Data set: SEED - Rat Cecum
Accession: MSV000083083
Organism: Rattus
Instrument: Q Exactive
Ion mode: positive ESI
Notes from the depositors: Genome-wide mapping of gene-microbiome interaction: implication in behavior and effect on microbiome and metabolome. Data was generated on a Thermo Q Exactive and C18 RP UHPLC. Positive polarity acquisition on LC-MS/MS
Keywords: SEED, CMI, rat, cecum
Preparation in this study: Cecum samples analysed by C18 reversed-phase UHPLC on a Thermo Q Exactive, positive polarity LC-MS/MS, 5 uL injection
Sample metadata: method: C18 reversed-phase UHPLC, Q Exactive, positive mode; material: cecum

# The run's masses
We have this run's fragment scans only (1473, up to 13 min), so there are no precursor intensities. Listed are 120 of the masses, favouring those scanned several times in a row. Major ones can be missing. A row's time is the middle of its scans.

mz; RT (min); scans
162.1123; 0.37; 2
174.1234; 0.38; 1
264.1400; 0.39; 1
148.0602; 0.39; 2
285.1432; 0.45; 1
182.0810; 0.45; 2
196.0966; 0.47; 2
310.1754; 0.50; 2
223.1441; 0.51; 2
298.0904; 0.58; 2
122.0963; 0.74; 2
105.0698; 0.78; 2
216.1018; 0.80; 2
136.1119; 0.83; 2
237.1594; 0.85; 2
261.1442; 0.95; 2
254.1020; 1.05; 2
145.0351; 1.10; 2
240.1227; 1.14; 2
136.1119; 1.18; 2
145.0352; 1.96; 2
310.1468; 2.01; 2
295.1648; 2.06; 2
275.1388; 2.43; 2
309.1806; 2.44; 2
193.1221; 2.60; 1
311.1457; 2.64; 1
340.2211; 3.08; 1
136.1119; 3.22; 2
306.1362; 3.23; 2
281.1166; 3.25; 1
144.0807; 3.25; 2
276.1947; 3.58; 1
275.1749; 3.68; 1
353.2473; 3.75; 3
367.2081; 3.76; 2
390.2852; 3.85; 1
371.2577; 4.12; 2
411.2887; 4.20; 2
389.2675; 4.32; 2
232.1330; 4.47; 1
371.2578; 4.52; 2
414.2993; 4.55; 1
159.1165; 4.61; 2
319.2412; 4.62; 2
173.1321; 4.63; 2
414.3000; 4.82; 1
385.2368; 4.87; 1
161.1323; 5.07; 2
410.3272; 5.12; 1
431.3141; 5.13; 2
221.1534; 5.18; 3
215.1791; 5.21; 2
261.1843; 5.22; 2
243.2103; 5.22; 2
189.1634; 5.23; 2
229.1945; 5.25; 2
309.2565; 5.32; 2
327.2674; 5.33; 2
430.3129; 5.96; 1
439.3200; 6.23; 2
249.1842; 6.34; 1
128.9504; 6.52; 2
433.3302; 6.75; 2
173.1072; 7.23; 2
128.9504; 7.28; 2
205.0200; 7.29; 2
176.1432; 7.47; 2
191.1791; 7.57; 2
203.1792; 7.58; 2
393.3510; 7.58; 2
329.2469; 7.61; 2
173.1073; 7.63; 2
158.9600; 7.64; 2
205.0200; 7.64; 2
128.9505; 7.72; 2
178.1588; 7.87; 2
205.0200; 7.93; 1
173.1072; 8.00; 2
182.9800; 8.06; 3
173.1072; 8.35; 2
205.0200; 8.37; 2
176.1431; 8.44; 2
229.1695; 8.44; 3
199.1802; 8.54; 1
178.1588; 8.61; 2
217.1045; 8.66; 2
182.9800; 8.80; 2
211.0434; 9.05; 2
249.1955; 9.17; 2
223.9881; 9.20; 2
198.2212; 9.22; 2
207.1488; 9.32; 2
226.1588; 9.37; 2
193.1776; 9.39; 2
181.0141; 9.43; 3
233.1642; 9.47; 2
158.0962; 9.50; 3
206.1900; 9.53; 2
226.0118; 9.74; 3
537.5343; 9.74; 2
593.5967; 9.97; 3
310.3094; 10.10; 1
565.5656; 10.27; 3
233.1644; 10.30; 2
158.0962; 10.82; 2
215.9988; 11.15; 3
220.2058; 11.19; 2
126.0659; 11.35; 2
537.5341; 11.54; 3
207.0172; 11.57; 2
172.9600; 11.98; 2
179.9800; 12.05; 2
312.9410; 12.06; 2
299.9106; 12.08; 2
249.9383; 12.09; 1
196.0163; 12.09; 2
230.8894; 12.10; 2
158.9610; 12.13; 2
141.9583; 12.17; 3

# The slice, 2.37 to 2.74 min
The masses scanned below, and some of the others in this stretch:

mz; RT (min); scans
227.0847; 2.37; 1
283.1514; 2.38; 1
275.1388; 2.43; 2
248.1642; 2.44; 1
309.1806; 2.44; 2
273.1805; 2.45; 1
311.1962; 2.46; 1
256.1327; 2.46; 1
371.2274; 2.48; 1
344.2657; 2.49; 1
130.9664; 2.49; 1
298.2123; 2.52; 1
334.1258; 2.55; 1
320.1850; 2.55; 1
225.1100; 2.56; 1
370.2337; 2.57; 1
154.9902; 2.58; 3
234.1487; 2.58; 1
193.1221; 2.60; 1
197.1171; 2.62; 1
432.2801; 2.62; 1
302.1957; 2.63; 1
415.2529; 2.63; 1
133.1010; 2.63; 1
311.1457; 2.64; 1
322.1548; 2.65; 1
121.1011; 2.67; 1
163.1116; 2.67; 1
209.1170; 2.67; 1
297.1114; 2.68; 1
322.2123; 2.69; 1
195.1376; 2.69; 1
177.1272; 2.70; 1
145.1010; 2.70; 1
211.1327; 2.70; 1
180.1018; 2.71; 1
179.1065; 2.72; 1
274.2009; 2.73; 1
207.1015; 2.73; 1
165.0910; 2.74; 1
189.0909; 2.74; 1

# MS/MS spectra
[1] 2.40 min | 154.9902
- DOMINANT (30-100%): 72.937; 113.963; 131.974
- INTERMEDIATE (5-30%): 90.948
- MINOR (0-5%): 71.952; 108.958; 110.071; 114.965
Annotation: Reads as inorganic or metal-containing ion.

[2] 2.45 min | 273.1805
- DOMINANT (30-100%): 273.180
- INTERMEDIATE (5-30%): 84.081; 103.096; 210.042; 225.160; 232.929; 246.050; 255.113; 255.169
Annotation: Neutral losses: H2O to 255.169. Tentative composition C13H25N2O4+. This scan alone may not settle the call.

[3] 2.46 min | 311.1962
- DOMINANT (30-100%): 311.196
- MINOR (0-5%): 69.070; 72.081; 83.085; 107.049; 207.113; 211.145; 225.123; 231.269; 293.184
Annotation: Fragment formulas: 225.123 C11H17N2O3+, 207.113 C11H15N2O2+, 107.049 C7H7O+, 83.085 C6H11+, 72.081 C4H10N+, 69.070 C5H9+. Tentative composition C16H27N2O4+.
Ranked candidates for C16H26N2O4 [M+H]+:
2,5-bis(5-hydroxypentylamino)cyclohexa-2,5-diene-1,4-dione, O=C1C=C(NCCCCCO)C(=O)C=C1NCCCCCO, p=0.24
not listed, p=0.76

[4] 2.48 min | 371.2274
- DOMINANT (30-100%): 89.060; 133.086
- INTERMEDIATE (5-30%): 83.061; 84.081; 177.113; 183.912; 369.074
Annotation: By mass alone: 133.086 C6H13O3+, 89.060 C4H9O2+, 84.081 C5H10N+. Possible markers: 133.086 (polyethylene glycol unit), 89.060 (polyethylene glycol unit).

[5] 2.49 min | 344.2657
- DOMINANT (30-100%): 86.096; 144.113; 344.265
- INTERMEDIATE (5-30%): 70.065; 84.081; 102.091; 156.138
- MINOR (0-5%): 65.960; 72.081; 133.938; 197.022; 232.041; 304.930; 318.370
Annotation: By mass alone: 156.138 C9H18NO+, 144.113 C6H14N3O+, 102.091 C5H12NO+, 86.096 C5H12N+, 84.081 C5H10N+. Possible markers: 86.096 (leucine or isoleucine immonium), 84.081 (lysine or pipecolate immonium).

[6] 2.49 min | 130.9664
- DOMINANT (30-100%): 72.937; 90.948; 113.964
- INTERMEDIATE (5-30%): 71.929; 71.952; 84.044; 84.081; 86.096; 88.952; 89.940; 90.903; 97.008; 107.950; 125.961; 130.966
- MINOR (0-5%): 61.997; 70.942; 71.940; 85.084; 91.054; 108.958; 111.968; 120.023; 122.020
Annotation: Reads as inorganic or metal-containing ion.

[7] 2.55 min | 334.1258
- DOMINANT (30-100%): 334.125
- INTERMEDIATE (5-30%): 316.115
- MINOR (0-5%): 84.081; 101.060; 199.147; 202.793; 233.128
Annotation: Neutral losses: H2O to 316.115. Tentative composition C15H21NNaO6+. This scan alone may not settle the call.

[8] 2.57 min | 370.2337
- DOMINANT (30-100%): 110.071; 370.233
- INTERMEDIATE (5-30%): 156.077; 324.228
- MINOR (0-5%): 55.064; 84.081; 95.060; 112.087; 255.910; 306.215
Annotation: Neutral losses: CH2O2 to 324.228. Tentative composition C18H32N3O5+.

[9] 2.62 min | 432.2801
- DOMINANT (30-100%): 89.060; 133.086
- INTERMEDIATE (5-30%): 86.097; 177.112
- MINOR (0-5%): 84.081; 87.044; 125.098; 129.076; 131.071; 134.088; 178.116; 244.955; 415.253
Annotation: [M+NH4]+ of C18H38O10, probably Nonaethylene glycol, OCCOCCOCCOCCOCCOCCOCCOCCOCCO.
Ranked candidates for C18H38O10 [M+NH4]+:
Nonaethylene glycol, OCCOCCOCCOCCOCCOCCOCCOCCOCCO, p=0.87
not listed, p=0.13

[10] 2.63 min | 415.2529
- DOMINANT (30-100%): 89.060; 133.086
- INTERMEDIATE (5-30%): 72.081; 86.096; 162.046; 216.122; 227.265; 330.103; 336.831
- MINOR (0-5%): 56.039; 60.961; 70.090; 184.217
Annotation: Appears at about the same time as scan 9, and the two masses fit one molecule, C18H38O10, as [M+NH4]+ there and [M+H]+ here. Fragment formulas: 133.086 C6H13O3+, 89.060 C4H9O2+. [M+H]+ of C18H38O10, probably Nonaethylene glycol, OCCOCCOCCOCCOCCOCCOCCOCCOCCO.
Ranked candidates for C18H38O10 [M+H]+:
Nonaethylene glycol, OCCOCCOCCOCCOCCOCCOCCOCCOCCO, p=0.72
not listed, p=0.28

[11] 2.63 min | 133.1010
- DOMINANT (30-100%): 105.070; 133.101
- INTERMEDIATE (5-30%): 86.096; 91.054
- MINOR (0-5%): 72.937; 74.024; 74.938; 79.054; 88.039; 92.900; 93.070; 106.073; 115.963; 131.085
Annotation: Neutral losses: C2H4 to 105.070, C3H6 to 91.054. By mass alone: 105.070 C8H9+, 91.054 C7H7+, 79.054 C6H7+. Possible markers: 91.054 (benzyl or tropylium).

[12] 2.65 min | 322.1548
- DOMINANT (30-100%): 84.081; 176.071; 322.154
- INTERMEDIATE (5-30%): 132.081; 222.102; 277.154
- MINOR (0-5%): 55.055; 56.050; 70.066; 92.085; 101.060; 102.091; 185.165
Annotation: Candidate ion formulas, none certain: C19H20N3O2+ 0.77. If right, neutral C19H19N3O2, [M+H]+. If C19H20N3O2+: peaks explained: 222.102 C14H12N3+, 176.071 C10H10NO2+, 84.081 C5H10N+.

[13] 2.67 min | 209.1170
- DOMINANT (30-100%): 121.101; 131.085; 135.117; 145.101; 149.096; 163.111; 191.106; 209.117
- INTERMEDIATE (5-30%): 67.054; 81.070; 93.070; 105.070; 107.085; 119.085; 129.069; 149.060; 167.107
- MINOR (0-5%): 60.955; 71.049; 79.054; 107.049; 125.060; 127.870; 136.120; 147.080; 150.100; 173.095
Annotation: Neutral losses: H2O to 191.106, CH2O2 to 163.111, C2H4O2 to 149.096, CH2O2 + H2O to 145.101. Fragments: 163.111 C11H15O+, 149.096 C10H13O+, 145.101 C11H13+. Tentatively 12-hydroxyjasmonic acid, O=C(O)CC1CCC(=O)C1CC=CCCO or a related isomer (C12H18O4, [M+H-H2O]+).
Ranked candidates for C12H18O4 [M+H-H2O]+:
12-hydroxyjasmonic acid, O=C(O)CC1CCC(=O)C1CC=CCCO, p=0.22
4'-hydroxyjasmonic acid, CC(O)C=CCC1C(=O)CCC1CC(=O)O, p=0.06
not listed, p=0.72

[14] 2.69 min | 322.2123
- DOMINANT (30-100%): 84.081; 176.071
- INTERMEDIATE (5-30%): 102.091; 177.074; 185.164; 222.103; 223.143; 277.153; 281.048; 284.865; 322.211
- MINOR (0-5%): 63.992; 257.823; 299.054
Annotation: Candidate ion formulas, none certain: C17H28N3O3+ 0.53. If right, neutral C17H27N3O3, [M+H]+. If C17H28N3O3+: peaks explained: 185.164 C10H21N2O+, 176.071 C10H10NO2+, 84.081 C5H10N+.

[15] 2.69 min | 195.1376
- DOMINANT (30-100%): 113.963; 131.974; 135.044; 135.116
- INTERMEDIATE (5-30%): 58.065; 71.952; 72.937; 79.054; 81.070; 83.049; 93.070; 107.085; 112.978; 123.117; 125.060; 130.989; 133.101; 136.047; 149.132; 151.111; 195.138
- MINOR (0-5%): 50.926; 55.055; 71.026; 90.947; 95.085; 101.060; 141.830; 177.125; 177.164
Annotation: Neutral losses: C2H4O2 to 135.116. Fragments: 149.132 C11H17+, 135.116 C10H15+, 123.117 C9H15+, 107.085 C8H11+, 93.070 C7H9+, 79.054 C6H7+. Likely formula C12H18O2 ([M+H]+, ion C12H19O2+).

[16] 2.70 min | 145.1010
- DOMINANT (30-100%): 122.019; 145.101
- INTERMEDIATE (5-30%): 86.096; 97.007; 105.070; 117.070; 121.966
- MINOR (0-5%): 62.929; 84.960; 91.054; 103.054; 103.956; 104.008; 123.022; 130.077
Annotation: Composition C11H13+; not identified further. This scan alone may not settle the call. Much of the strong signal is not assigned to this ion.

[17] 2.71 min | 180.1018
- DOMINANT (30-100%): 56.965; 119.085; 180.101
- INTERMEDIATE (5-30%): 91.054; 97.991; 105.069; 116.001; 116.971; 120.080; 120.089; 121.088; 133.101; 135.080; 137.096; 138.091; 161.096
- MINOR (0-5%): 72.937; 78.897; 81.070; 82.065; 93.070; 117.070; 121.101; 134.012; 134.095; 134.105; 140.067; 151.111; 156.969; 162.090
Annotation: Neutral losses: C2H2O to 138.091, HNCO to 137.096, C2H4O2 to 120.080, C2H5NO2 to 105.069. Fragments: 138.091 C8H12NO+, 137.096 C9H13O+, 120.080 C8H10N+, 119.085 C9H11+, 105.069 C8H9+, 91.054 C7H7+. Likely formula C10H13NO2 ([M+H]+, ion C10H14NO2+).

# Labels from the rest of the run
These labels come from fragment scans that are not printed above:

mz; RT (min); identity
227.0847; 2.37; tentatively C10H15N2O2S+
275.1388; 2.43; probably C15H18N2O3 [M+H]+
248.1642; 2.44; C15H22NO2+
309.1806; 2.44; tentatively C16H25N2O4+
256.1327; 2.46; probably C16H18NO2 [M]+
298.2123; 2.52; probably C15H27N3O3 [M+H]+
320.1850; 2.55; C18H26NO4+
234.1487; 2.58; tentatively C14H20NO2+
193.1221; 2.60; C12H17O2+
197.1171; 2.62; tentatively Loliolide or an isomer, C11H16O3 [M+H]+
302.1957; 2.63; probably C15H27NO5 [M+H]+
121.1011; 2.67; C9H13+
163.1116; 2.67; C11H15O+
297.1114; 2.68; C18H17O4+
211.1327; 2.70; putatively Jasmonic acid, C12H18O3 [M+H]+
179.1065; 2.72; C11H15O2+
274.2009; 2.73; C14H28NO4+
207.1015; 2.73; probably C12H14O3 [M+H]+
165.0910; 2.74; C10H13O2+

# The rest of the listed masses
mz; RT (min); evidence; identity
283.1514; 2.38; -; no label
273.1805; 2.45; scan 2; tentatively C13H25N2O4+
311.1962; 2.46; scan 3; tentatively C16H27N2O4+
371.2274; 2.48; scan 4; no label
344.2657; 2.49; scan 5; no label
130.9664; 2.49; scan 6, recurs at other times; probably an inorganic or metal-containing ion (perhaps background, or a peak's tail)
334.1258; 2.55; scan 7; tentatively C15H21NNaO6+
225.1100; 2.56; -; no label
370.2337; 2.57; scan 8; tentatively C18H32N3O5+
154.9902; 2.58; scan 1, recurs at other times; probably an inorganic or metal-containing ion (perhaps background, or a peak's tail)
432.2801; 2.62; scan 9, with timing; probably [M+NH4]+ of the molecule that gives 415.2529 (likely Nonaethylene glycol), usually a lab contaminant
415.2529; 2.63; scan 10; likely Nonaethylene glycol, C18H38O10 [M+H]+, usually a lab contaminant
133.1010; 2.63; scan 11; no label
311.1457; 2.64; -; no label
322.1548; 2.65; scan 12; no label
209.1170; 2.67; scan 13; tentatively 12-hydroxyjasmonic acid or an isomer, C12H18O4 [M+H-H2O]+
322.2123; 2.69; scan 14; no label
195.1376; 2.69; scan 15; probably C12H18O2 [M+H]+
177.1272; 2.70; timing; probably [M+H-H2O]+ of the molecule that gives 195.1376 (C12H18O2)
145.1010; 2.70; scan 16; probably C11H13+ (the spectrum may be mixed)
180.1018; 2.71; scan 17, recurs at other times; probably C10H13NO2 [M+H]+ (perhaps background, or a peak's tail)
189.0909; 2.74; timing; probably [M+H-H2O]+ of the molecule that gives 207.1015 (C12H14O3)

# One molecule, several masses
- At 2.63 min, 2 masses probably come from one molecule, likely Nonaethylene glycol (C18H38O10), usually a lab contaminant: 415.2529 [M+H]+ and 432.2801 [M+NH4]+.
- At 2.69 min, 2 masses probably come from one molecule, C12H18O2: 195.1376 [M+H]+ and 177.1272 [M+H-H2O]+.
- At 2.73 min, 2 masses probably come from one molecule, C12H14O3: 207.1015 [M+H]+ and 189.0909 [M+H-H2O]+.